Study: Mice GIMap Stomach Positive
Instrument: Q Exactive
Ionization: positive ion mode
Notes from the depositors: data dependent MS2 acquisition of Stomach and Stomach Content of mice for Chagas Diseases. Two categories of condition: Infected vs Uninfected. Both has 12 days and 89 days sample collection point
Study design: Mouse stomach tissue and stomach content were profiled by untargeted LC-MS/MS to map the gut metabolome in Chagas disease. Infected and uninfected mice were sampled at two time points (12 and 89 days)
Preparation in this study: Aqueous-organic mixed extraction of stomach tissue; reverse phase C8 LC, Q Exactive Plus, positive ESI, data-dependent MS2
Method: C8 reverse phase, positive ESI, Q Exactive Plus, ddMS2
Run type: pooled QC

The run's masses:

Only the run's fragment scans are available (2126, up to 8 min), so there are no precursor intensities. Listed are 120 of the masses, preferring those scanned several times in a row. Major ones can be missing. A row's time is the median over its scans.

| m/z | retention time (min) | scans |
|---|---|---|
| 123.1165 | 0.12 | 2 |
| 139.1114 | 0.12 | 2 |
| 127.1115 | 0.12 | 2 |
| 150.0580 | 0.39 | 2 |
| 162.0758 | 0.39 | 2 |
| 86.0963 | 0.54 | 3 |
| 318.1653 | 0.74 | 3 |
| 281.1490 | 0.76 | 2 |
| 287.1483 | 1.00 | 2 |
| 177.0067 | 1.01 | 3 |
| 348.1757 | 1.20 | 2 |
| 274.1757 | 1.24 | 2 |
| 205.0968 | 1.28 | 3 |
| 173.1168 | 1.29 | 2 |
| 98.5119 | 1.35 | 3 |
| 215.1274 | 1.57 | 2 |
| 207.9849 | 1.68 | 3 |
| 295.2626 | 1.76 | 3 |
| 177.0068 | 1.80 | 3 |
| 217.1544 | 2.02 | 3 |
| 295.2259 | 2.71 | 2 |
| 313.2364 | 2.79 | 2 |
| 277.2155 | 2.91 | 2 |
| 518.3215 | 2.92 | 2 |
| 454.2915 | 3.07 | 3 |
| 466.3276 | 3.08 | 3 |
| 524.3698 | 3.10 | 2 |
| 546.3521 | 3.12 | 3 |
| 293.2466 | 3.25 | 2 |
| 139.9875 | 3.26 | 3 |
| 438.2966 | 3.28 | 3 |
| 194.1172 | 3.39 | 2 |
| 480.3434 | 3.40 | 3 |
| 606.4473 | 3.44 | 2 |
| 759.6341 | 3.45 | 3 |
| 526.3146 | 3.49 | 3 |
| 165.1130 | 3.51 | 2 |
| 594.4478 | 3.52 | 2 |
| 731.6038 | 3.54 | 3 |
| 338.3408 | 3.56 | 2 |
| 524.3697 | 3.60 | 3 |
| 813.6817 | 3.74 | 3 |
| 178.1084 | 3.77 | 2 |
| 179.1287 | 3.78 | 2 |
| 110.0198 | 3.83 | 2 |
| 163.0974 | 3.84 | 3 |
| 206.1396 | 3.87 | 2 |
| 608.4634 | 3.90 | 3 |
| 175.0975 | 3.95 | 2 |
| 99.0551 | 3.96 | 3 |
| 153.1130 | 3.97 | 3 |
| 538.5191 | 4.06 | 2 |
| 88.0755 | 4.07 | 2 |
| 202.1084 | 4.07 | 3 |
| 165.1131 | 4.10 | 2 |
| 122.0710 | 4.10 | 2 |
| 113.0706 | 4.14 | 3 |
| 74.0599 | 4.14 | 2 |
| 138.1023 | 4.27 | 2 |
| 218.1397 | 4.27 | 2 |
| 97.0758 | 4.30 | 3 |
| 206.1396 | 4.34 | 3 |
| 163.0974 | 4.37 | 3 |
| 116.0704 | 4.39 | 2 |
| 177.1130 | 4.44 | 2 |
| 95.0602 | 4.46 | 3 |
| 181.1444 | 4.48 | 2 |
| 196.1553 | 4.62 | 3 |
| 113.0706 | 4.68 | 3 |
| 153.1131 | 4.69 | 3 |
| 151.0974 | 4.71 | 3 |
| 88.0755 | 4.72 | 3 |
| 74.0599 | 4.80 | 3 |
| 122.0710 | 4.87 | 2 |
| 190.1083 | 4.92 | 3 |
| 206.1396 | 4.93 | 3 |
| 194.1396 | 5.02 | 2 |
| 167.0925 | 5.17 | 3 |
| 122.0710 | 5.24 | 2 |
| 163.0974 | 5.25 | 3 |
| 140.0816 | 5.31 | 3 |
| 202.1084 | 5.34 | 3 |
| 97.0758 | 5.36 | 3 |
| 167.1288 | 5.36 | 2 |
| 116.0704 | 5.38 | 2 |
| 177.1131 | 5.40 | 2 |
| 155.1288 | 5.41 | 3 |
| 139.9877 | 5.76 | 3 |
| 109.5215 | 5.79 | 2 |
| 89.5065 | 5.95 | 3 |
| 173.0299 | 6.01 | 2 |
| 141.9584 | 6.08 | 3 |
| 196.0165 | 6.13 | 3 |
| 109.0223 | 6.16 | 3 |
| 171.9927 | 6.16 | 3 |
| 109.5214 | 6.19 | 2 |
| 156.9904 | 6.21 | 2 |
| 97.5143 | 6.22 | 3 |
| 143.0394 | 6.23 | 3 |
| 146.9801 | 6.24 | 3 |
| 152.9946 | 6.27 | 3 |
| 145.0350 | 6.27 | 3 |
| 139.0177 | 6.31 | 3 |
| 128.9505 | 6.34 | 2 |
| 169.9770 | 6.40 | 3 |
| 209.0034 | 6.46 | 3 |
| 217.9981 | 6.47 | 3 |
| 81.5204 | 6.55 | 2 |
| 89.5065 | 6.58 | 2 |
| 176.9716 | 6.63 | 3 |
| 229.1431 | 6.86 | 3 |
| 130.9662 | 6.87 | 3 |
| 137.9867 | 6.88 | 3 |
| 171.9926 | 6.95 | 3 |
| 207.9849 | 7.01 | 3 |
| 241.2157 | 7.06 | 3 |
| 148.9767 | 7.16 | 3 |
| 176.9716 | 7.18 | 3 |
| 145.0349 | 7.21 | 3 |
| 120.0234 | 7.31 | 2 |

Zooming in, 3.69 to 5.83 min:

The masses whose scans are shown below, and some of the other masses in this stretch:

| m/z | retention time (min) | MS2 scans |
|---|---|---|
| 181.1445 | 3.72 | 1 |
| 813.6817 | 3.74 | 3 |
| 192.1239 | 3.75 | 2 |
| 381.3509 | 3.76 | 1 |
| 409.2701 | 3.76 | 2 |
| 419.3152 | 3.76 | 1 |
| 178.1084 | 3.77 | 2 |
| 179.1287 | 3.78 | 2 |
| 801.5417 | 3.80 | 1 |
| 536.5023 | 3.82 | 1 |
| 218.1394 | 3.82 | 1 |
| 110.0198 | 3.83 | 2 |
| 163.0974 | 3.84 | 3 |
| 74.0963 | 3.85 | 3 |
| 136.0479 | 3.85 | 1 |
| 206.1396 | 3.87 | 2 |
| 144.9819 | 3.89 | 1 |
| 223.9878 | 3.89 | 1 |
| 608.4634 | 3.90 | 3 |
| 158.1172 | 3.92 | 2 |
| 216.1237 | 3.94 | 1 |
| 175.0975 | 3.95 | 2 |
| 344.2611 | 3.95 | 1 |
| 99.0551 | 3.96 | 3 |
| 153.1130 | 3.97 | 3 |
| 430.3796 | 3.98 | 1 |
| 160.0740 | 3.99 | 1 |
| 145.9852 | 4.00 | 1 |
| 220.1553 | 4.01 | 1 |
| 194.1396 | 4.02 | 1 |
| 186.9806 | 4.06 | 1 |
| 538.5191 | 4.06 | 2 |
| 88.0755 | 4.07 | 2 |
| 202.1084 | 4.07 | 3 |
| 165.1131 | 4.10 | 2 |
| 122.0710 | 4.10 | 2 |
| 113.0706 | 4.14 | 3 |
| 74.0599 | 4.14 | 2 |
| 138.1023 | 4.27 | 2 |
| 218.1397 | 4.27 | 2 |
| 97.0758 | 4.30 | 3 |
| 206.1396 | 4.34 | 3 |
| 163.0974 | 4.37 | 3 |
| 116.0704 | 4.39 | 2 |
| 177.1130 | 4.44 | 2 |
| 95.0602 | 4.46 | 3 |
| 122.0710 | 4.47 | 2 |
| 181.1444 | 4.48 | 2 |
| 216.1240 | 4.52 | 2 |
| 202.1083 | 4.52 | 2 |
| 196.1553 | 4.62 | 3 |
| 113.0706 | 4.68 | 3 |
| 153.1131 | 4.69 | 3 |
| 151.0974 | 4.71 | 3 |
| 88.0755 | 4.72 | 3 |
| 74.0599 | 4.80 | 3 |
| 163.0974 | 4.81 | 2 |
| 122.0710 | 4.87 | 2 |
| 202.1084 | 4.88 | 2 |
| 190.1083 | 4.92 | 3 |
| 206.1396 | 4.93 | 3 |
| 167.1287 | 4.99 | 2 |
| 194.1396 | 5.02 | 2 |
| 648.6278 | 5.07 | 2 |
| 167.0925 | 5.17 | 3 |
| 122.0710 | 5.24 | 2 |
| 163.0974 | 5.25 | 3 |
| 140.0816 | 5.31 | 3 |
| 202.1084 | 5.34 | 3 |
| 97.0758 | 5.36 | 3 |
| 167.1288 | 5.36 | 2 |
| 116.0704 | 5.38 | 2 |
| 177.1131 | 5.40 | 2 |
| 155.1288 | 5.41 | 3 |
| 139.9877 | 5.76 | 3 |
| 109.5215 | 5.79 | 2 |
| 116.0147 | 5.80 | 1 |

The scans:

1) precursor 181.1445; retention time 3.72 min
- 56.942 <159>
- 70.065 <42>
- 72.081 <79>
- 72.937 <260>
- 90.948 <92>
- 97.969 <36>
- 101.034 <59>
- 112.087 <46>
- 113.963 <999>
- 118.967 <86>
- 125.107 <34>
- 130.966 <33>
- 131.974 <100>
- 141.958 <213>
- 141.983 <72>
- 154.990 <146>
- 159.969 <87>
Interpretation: Composition C9H17N4+; not identified further. A better scan would help confirm this. Much of the strong signal is not assigned to this ion.

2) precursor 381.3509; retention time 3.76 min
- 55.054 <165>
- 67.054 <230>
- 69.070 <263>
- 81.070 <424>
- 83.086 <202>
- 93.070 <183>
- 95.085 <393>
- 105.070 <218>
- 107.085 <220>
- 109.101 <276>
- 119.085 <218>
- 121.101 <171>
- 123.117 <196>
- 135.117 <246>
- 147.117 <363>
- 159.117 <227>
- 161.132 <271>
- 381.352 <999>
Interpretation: By mass alone: 161.132 C12H17+, 159.117 C12H15+, 147.117 C11H15+, 135.117 C10H15+, 123.117 C9H15+, 121.101 C9H13+, 119.085 C9H11+, 109.101 C8H13+, 107.085 C8H11+, 105.070 C8H9+, 95.085 C7H11+, 93.070 C7H9+, 83.086 C6H11+, 81.070 C6H9+, 69.070 C5H9+, 67.054 C5H7+, 55.054 C4H7+.

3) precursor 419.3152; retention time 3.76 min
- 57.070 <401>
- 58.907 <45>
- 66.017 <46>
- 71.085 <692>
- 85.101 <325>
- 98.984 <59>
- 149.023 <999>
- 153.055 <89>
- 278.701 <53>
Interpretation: Ion C26H43O4+, likely [M+H]+ of C26H42O4; structure open. Estimated probability 0.97. Class: Benzene and substituted derivatives.
Annotated peaks: m/z 57.070 C4H9+ | m/z 71.085 C5H11+ | m/z 85.101 C6H13+ | m/z 149.023 C8H5O3+ | m/z 153.055 C8H9O3+

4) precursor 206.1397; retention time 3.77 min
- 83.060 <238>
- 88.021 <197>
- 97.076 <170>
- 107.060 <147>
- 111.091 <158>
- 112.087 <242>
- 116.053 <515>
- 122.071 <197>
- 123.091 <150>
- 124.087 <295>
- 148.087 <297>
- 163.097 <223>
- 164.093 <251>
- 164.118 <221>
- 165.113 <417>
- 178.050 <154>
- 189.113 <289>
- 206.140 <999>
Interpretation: Best ion formula, uncertain: C10H16N5+. Estimated probability 0.87.
Annotated peaks: m/z 83.060 C4H7N2+ (loss of C6H9N3) | m/z 97.076 C5H9N2+ (loss of C5H7N3) | m/z 107.060 C6H7N2+ (loss of C4H9N3) | m/z 111.091 C6H11N2+ (loss of C4H5N3) | m/z 112.087 C5H10N3+ (loss of C5H6N2) | m/z 122.071 C6H8N3+ (loss of C4H8N2) | m/z 123.091 C7H11N2+ (loss of C3H5N3) | m/z 124.087 C6H10N3+ (loss of C4H6N2) | m/z 148.087 C8H10N3+ (loss of C2H6N2) | m/z 163.097 C8H11N4+ (loss of C2H5N) | m/z 164.093 C7H10N5+ (loss of C3H6) | m/z 164.118 C9H14N3+ (loss of CH2N2) | m/z 165.113 C8H13N4+ (loss of C2H3N) | m/z 189.113 C10H13N4+ (loss of NH3) | m/z 206.140 C10H16N5+ precursor

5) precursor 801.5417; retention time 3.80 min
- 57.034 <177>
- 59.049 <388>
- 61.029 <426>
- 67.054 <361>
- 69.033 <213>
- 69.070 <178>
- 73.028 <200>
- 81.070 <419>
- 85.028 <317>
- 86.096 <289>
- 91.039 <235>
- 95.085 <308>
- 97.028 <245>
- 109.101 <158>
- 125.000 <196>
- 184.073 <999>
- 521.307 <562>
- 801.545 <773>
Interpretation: By mass alone: 109.101 C8H13+, 97.028 C5H5O2+, 95.085 C7H11+, 91.039 C3H7O3+, 86.096 C5H12N+, 85.028 C4H5O2+, 81.070 C6H9+, 73.028 C3H5O2+, 69.070 C5H9+, 69.033 C4H5O+, 67.054 C5H7+, 61.029 C2H5O2+, 59.049 C3H7O+, 57.034 C3H5O+.

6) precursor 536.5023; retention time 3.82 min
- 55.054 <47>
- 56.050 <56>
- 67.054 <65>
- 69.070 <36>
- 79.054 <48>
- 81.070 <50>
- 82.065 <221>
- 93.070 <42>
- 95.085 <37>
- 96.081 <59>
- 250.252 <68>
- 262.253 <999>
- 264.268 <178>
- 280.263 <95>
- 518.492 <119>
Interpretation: Ion C34H66NO3+, likely [M+H]+ of C34H65NO3; structure open. Estimated probability 0.99. Class: Sphingolipids.
Annotated peaks: m/z 55.054 C4H7+ | m/z 56.050 C3H6N+ | m/z 67.054 C5H7+ | m/z 79.054 C6H7+ | m/z 81.070 C6H9+ | m/z 82.065 C5H8N+ | m/z 93.070 C7H9+ | m/z 96.081 C6H10N+ | m/z 250.252 C17H32N+ | m/z 262.253 C18H32N+ | m/z 264.268 C18H34N+ | m/z 280.263 C18H34NO+ | m/z 518.492 C34H64NO2+ (loss of H2O)

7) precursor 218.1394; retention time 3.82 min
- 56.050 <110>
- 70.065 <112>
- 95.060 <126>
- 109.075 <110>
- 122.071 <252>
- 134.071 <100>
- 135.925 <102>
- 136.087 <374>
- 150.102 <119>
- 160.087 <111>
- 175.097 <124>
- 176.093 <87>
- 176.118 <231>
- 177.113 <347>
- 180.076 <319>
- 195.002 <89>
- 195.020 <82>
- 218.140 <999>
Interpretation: Best ion formula, uncertain: C11H16N5+. Estimated probability 0.54.
Annotated peaks: m/z 56.050 C3H6N+ (loss of C8H10N4) | m/z 70.065 C4H8N+ (loss of C7H8N4) | m/z 95.060 C5H7N2+ (loss of C6H9N3) | m/z 109.075 C6H9N2+ (loss of C5H7N3) | m/z 122.071 C6H8N3+ (loss of C5H8N2) | m/z 134.071 C7H8N3+ (loss of C4H8N2) | m/z 136.087 C7H10N3+ (loss of C4H6N2) | m/z 150.102 C8H12N3+ (loss of C3H4N2) | m/z 160.087 C9H10N3+ (loss of C2H6N2) | m/z 175.097 C9H11N4+ (loss of C2H5N) | m/z 176.093 C8H10N5+ (loss of C3H6) | m/z 176.118 C10H14N3+ (loss of CH2N2) | m/z 218.140 C11H16N5+ precursor

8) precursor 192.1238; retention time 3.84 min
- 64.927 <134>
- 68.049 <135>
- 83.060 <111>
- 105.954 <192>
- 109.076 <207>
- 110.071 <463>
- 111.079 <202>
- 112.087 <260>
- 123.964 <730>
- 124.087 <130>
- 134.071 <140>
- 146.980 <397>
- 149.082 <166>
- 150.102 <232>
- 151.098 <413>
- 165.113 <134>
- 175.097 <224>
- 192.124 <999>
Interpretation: Best ion formula, uncertain: C9H14N5+. Estimated probability 0.57.
Annotated peaks: m/z 68.049 C4H6N+ (loss of C5H8N4) | m/z 83.060 C4H7N2+ (loss of C5H7N3) | m/z 109.076 C6H9N2+ (loss of C3H5N3) | m/z 110.071 C5H8N3+ (loss of C4H6N2) | m/z 112.087 C5H10N3+ (loss of C4H4N2) | m/z 124.087 C6H10N3+ (loss of C3H4N2) | m/z 134.071 C7H8N3+ (loss of C2H6N2) | m/z 149.082 C7H9N4+ (loss of C2H5N) | m/z 150.102 C8H12N3+ (loss of CH2N2) | m/z 151.098 C7H11N4+ (loss of C2H3N) | m/z 165.113 C8H13N4+ (loss of HCN) | m/z 175.097 C9H11N4+ (loss of NH3) | m/z 192.124 C9H14N5+ precursor

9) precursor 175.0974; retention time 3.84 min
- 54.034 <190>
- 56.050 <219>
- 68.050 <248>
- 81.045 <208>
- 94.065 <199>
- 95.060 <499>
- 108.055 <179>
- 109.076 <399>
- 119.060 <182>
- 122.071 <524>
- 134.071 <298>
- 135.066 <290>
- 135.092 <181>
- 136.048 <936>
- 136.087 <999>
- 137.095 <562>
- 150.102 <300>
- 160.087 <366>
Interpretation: Ion C9H11N4+, likely [M+H]+ of C9H10N4; structure open. A better scan would help confirm this. Estimated probability 0.71.
Annotated peaks: m/z 54.034 C3H4N+ (loss of C6H7N3) | m/z 56.050 C3H6N+ (loss of C6H5N3) | m/z 68.050 C4H6N+ (loss of C5H5N3) | m/z 81.045 C4H5N2+ (loss of C5H6N2) | m/z 94.065 C6H8N+ (loss of C3H3N3) | m/z 95.060 C5H7N2+ (loss of C4H4N2) | m/z 108.055 C5H6N3+ (loss of C4H5N) | m/z 109.076 C6H9N2+ (loss of C3H2N2) | m/z 119.060 C7H7N2+ (loss of C2H4N2) | m/z 122.071 C6H8N3+ (loss of C3H3N) | m/z 134.071 C7H8N3+ (loss of C2H3N) | m/z 135.066 C6H7N4+ (loss of C3H4) | m/z 135.092 C8H11N2+ (loss of CN2) | m/z 136.087 C7H10N3+ (loss of C2HN)
Chance of each structure for C9H10N4 [M+H]+: 2-(3-cyanopropylideneamino)pentanedinitrile, N#CCCC=NC(C#N)CCC#N 0.09 | 3-[2-(2-cyanoethyl)-1H-imidazol-5-yl]propanenitrile, N#CCCc1cnc(CCC#N)[nH]1 0.06 | something else 0.85

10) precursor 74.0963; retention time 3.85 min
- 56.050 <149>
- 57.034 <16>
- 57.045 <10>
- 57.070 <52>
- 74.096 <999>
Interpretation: Best ion formula, uncertain: C4H12N+.

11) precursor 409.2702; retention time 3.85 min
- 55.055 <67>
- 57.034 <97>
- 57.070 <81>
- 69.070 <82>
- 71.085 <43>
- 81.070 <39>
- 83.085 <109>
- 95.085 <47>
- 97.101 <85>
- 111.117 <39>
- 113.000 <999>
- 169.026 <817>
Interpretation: Ion C20H42O6P+, likely [M+H]+ of C20H41O6P; structure open. Estimated probability 0.90.
Annotated peaks: m/z 55.055 C4H7+ | m/z 57.034 C3H5O+ | m/z 57.070 C4H9+ | m/z 69.070 C5H9+ | m/z 71.085 C5H11+ | m/z 83.085 C6H11+ | m/z 95.085 C7H11+ | m/z 97.101 C7H13+ | m/z 113.000 CH6O4P+ | m/z 169.026 C4H10O5P+
Chance of each structure for C20H41O6P [M+H]+: CCCCCCCCCCCCCCCC1OCC(COP(=O)(O)OC)O1 (in silico) 0.19 | something else 0.81

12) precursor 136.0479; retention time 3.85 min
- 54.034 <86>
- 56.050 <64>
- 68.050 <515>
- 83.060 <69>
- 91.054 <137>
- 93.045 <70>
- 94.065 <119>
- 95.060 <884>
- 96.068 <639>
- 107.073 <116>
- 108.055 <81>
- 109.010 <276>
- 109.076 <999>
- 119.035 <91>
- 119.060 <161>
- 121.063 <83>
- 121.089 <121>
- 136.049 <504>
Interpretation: Composition C4H7N3NaO+; not identified further. This ion alone may not settle the call.

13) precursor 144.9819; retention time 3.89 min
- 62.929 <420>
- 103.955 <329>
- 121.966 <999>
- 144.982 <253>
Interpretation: Likely inorganic or metal-containing ion. Estimated probability 0.80.

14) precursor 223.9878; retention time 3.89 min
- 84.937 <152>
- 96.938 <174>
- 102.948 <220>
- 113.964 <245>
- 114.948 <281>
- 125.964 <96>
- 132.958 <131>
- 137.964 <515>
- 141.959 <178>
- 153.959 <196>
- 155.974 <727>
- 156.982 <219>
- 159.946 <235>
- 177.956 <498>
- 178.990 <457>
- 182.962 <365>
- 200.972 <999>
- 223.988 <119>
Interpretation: Likely inorganic or metal-containing ion. A better scan would help confirm this. Estimated probability 0.78.

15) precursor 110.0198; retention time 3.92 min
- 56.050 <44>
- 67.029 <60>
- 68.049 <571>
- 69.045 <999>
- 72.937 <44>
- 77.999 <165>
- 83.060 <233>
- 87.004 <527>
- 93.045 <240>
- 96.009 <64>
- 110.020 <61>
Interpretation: No confident match or formula.

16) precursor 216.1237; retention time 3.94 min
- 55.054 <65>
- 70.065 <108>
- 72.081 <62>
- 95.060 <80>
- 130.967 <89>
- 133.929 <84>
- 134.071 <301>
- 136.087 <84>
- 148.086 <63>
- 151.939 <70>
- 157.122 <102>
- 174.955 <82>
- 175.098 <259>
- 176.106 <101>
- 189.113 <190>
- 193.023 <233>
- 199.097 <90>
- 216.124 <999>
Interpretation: Composition C11H14N5+; not identified further. This ion alone may not settle the call. Estimated probability 0.96.
Annotated peaks: m/z 55.054 C4H7+ (loss of C7H7N5) | m/z 70.065 C4H8N+ (loss of C7H6N4) | m/z 72.081 C4H10N+ (loss of C7H4N4) | m/z 95.060 C5H7N2+ (loss of C6H7N3) | m/z 134.071 C7H8N3+ (loss of C4H6N2) | m/z 136.087 C7H10N3+ (loss of C4H4N2) | m/z 148.086 C8H10N3+ (loss of C3H4N2) | m/z 175.098 C9H11N4+ (loss of C2H3N) | m/z 176.106 C9H12N4+• | m/z 189.113 C10H13N4+ (loss of HCN) | m/z 199.097 C11H11N4+ (loss of NH3) | m/z 216.124 C11H14N5+ precursor

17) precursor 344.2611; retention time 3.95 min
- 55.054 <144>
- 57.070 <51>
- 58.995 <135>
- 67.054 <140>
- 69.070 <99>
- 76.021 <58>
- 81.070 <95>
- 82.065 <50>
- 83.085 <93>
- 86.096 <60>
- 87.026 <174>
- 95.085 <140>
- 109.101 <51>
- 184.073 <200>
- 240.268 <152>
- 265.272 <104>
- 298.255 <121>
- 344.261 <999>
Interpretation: Losses from the precursor: CH2O2 to 298.255. By mass alone: 109.101 C8H13+, 95.085 C7H11+, 86.096 C5H12N+, 83.085 C6H11+, 82.065 C5H8N+, 81.070 C6H9+, 69.070 C5H9+, 67.054 C5H7+, 57.070 C4H9+, 55.054 C4H7+.

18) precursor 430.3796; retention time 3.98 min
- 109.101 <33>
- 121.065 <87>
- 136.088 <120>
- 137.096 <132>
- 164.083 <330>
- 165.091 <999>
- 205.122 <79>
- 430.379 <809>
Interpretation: By mass alone: 137.096 C9H13O+, 121.065 C8H9O+. Tentative formulas, best first: C25H53NO2P+ 0.19. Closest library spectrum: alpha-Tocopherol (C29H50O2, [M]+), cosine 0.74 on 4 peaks; too weak to name it.

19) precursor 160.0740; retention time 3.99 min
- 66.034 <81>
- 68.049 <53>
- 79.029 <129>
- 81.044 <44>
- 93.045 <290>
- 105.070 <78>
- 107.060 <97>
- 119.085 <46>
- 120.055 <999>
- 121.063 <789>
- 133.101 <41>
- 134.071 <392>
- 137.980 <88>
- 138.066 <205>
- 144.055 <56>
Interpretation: By mass alone: 144.055 C8H6N3+, 120.055 C6H6N3+, 105.070 C8H9+, 93.045 C5H5N2+, 68.049 C4H6N+, 66.034 C4H4N+.

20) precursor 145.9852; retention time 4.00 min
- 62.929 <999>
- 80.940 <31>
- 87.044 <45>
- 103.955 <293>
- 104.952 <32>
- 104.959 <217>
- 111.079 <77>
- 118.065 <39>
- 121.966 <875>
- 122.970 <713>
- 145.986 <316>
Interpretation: Likely inorganic or metal-containing ion. Estimated probability 0.80.

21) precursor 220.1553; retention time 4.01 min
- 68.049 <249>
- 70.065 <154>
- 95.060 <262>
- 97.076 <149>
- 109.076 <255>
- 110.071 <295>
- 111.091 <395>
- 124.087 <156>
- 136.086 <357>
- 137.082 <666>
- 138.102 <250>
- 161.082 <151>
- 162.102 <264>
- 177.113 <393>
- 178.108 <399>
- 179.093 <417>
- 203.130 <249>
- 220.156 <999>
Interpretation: Best ion formula, uncertain: C11H18N5+. Estimated probability 0.52.
Annotated peaks: m/z 68.049 C4H6N+ (loss of C7H12N4) | m/z 70.065 C4H8N+ (loss of C7H10N4) | m/z 95.060 C5H7N2+ (loss of C6H11N3) | m/z 97.076 C5H9N2+ (loss of C6H9N3) | m/z 109.076 C6H9N2+ (loss of C5H9N3) | m/z 110.071 C5H8N3+ (loss of C6H10N2) | m/z 111.091 C6H11N2+ (loss of C5H7N3) | m/z 124.087 C6H10N3+ (loss of C5H8N2) | m/z 136.086 C7H10N3+ (loss of C4H8N2) | m/z 137.082 C6H9N4+ (loss of C5H9N) | m/z 138.102 C7H12N3+ (loss of C4H6N2) | m/z 161.082 C8H9N4+ (loss of C3H9N) | m/z 162.102 C9H12N3+ (loss of C2H6N2) | m/z 178.108 C8H12N5+ (loss of C3H6) | m/z 203.130 C11H15N4+ (loss of NH3) | m/z 220.156 C11H18N5+ precursor

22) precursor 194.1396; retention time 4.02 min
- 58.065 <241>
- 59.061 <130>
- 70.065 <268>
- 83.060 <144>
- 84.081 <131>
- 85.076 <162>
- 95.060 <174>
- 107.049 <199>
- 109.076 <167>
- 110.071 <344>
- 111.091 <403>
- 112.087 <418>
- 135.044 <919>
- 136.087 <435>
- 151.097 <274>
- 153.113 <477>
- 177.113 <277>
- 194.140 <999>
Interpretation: Best ion formula, uncertain: C9H16N5+. Estimated probability 0.83.
Annotated peaks: m/z 58.065 C3H8N+ (loss of C6H8N4) | m/z 59.061 C2H7N2+ (loss of C7H9N3) | m/z 70.065 C4H8N+ (loss of C5H8N4) | m/z 83.060 C4H7N2+ (loss of C5H9N3) | m/z 84.081 C5H10N+ (loss of C4H6N4) | m/z 85.076 C4H9N2+ (loss of C5H7N3) | m/z 95.060 C5H7N2+ (loss of C4H9N3) | m/z 109.076 C6H9N2+ (loss of C3H7N3) | m/z 110.071 C5H8N3+ (loss of C4H8N2) | m/z 111.091 C6H11N2+ (loss of C3H5N3) | m/z 112.087 C5H10N3+ (loss of C4H6N2) | m/z 136.087 C7H10N3+ (loss of C2H6N2) | m/z 151.097 C7H11N4+ (loss of C2H5N) | m/z 153.113 C7H13N4+ (loss of C2H3N) | m/z 194.140 C9H16N5+ precursor

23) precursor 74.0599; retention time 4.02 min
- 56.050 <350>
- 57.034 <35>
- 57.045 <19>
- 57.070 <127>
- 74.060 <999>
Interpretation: [M+H]+ of C3H7NO; best candidate, uncertain: Aminoacetone, CC(=O)CN. Estimated probability 0.51.
Annotated peaks: m/z 56.050 C3H6N+ (loss of H2O) | m/z 57.034 C3H5O+ (loss of NH3) | m/z 74.060 C3H8NO+ precursor
Chance of each structure for C3H7NO [M+H]+: Aminoacetone, CC(=O)CN 0.51 | something else 0.49

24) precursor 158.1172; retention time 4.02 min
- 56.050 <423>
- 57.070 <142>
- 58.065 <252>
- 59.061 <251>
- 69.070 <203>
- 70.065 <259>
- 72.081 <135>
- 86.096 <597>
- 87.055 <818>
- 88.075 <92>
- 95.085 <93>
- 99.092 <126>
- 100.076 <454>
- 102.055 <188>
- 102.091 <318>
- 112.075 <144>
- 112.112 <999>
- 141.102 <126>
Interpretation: Ion C8H16NO2+, likely [M+H]+ of C8H15NO2; structure open. Estimated probability 0.84.
Annotated peaks: m/z 56.050 C3H6N+ (loss of C5H10O2) | m/z 57.070 C4H9+ (loss of C4H7NO2) | m/z 58.065 C3H8N+ (loss of C5H8O2) | m/z 69.070 C5H9+ (loss of C3H7NO2) | m/z 70.065 C4H8N+ (loss of C4H8O2) | m/z 72.081 C4H10N+ (loss of C4H6O2) | m/z 86.096 C5H12N+ (loss of C3H4O2) | m/z 88.075 C4H10NO+ (loss of C4H6O) | m/z 95.085 C7H11+ (loss of CH5NO2) | m/z 100.076 C5H10NO+ (loss of C3H6O) | m/z 102.055 C4H8NO2+ (loss of C4H8) | m/z 102.091 C5H12NO+ (loss of C3H4O) | m/z 112.075 C6H10NO+ (loss of C2H6O) | m/z 112.112 C7H14N+ (loss of CH2O2)
Chance of each structure for C8H15NO2 [M+H]+: 2-(ethenylamino)-4-methylpentanoic acid, C=CNC(CC(C)C)C(=O)O 0.12 | 2-methyl-4-(2-methylpropyl)-1,3-oxazolidin-5-one, CC(C)CC1NC(C)OC1=O 0.04 | something else 0.84

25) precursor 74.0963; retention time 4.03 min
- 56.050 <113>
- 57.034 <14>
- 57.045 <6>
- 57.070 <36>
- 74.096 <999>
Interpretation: Best ion formula, uncertain: C4H12N+.

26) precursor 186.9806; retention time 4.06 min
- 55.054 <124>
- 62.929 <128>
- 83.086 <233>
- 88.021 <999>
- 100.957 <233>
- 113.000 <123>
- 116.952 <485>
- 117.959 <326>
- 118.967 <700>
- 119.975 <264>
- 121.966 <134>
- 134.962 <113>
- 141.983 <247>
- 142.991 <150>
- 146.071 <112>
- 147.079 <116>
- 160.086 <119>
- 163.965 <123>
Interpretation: Likely inorganic or metal-containing ion. Estimated probability 0.80.

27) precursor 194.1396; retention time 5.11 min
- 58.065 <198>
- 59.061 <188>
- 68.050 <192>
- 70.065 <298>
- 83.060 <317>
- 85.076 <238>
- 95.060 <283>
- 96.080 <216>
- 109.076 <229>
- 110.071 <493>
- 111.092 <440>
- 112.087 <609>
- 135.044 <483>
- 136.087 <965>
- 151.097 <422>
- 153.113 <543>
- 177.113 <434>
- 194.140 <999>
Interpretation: Best ion formula, uncertain: C9H16N5+. Estimated probability 0.83.
Annotated peaks: m/z 58.065 C3H8N+ (loss of C6H8N4) | m/z 59.061 C2H7N2+ (loss of C7H9N3) | m/z 68.050 C4H6N+ (loss of C5H10N4) | m/z 70.065 C4H8N+ (loss of C5H8N4) | m/z 83.060 C4H7N2+ (loss of C5H9N3) | m/z 85.076 C4H9N2+ (loss of C5H7N3) | m/z 95.060 C5H7N2+ (loss of C4H9N3) | m/z 96.080 C6H10N+ (loss of C3H6N4) | m/z 109.076 C6H9N2+ (loss of C3H7N3) | m/z 110.071 C5H8N3+ (loss of C4H8N2) | m/z 111.092 C6H11N2+ (loss of C3H5N3) | m/z 112.087 C5H10N3+ (loss of C4H6N2) | m/z 136.087 C7H10N3+ (loss of C2H6N2) | m/z 151.097 C7H11N4+ (loss of C2H5N) | m/z 153.113 C7H13N4+ (loss of C2H3N) | m/z 194.140 C9H16N5+ precursor

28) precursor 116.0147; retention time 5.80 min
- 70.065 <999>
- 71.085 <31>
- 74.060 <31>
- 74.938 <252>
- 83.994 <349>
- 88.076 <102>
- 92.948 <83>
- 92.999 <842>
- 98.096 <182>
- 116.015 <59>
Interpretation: No confident match or formula.

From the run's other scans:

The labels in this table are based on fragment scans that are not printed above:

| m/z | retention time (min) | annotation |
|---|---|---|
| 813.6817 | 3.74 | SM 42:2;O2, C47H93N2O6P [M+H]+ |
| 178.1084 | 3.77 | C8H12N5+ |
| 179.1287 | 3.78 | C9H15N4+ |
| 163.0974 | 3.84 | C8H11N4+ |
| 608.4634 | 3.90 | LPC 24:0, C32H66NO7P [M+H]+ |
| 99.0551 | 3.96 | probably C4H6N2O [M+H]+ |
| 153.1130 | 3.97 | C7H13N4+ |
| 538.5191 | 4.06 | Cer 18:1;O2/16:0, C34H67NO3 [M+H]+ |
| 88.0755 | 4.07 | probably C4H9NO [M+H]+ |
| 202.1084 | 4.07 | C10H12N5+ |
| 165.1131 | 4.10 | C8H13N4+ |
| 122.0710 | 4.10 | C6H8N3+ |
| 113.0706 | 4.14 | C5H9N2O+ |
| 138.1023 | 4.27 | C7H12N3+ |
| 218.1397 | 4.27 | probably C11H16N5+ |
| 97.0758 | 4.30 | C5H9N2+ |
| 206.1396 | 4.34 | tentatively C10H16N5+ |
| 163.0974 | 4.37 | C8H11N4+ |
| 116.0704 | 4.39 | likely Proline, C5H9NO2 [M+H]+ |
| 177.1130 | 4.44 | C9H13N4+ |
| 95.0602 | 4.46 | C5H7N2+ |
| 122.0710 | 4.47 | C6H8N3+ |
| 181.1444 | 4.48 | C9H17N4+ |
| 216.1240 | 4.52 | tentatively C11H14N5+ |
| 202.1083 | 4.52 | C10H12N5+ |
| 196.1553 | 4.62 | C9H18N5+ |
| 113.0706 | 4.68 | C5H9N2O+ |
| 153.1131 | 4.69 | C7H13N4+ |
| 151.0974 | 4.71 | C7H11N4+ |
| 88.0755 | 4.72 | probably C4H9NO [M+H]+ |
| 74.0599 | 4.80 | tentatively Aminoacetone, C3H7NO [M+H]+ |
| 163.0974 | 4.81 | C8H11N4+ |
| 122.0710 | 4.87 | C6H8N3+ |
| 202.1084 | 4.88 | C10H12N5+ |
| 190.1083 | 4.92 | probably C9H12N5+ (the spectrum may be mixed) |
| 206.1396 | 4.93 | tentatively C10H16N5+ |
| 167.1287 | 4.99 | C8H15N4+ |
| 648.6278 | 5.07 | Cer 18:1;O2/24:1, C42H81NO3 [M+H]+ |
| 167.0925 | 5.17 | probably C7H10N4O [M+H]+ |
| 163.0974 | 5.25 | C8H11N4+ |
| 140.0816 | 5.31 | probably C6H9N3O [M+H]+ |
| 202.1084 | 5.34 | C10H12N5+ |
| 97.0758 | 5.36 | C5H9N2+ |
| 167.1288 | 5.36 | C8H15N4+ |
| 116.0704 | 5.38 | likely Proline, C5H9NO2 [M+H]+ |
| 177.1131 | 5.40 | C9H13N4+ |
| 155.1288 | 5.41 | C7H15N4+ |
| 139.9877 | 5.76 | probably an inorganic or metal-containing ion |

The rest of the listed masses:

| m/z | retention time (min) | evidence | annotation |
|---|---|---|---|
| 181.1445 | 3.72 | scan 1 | probably C9H17N4+ (the spectrum may be mixed) |
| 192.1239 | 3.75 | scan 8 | tentatively C9H14N5+ |
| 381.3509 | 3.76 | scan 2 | not assigned |
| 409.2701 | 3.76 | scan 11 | probably C20H41O6P [M+H]+ |
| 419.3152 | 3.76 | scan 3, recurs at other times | probably C26H42O4 [M+H]+ (perhaps background, or a peak's tail) |
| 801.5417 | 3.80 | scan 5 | not assigned |
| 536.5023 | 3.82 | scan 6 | probably C34H65NO3 [M+H]+ |
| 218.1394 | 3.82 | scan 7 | tentatively C11H16N5+ |
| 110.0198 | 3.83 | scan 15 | not assigned |
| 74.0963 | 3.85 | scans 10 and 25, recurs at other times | tentatively C4H12N+ (perhaps background, or a peak's tail) |
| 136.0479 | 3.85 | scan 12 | probably C4H7N3NaO+ |
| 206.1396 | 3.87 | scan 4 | tentatively C10H16N5+ |
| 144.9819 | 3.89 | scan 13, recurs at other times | probably an inorganic or metal-containing ion (perhaps background, or a peak's tail) |
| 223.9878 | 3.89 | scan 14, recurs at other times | probably an inorganic or metal-containing ion (perhaps background, or a peak's tail) |
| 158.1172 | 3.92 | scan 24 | probably C8H15NO2 [M+H]+ |
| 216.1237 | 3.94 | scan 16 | probably C11H14N5+ |
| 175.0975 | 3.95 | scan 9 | probably C9H10N4 [M+H]+ |
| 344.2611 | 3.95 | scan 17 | not assigned |
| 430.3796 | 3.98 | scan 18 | not assigned |
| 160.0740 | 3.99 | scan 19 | not assigned |
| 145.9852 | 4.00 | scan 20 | probably an inorganic or metal-containing ion |
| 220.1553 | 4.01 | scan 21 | tentatively C11H18N5+ |
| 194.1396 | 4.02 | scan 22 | tentatively C9H16N5+ |
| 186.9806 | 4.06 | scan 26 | probably an inorganic or metal-containing ion |
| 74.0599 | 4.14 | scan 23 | tentatively Aminoacetone, C3H7NO [M+H]+ |
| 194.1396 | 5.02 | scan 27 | tentatively C9H16N5+ |
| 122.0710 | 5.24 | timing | probably [M+H-H2O]+ of the molecule that gives 140.0816 (C6H9N3O) |
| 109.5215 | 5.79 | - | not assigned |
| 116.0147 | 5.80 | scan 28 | not assigned |

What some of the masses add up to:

- At 5.31 min, 2 masses probably come from one molecule, C6H9N3O: 140.0816 [M+H]+ and 122.0710 [M+H-H2O]+.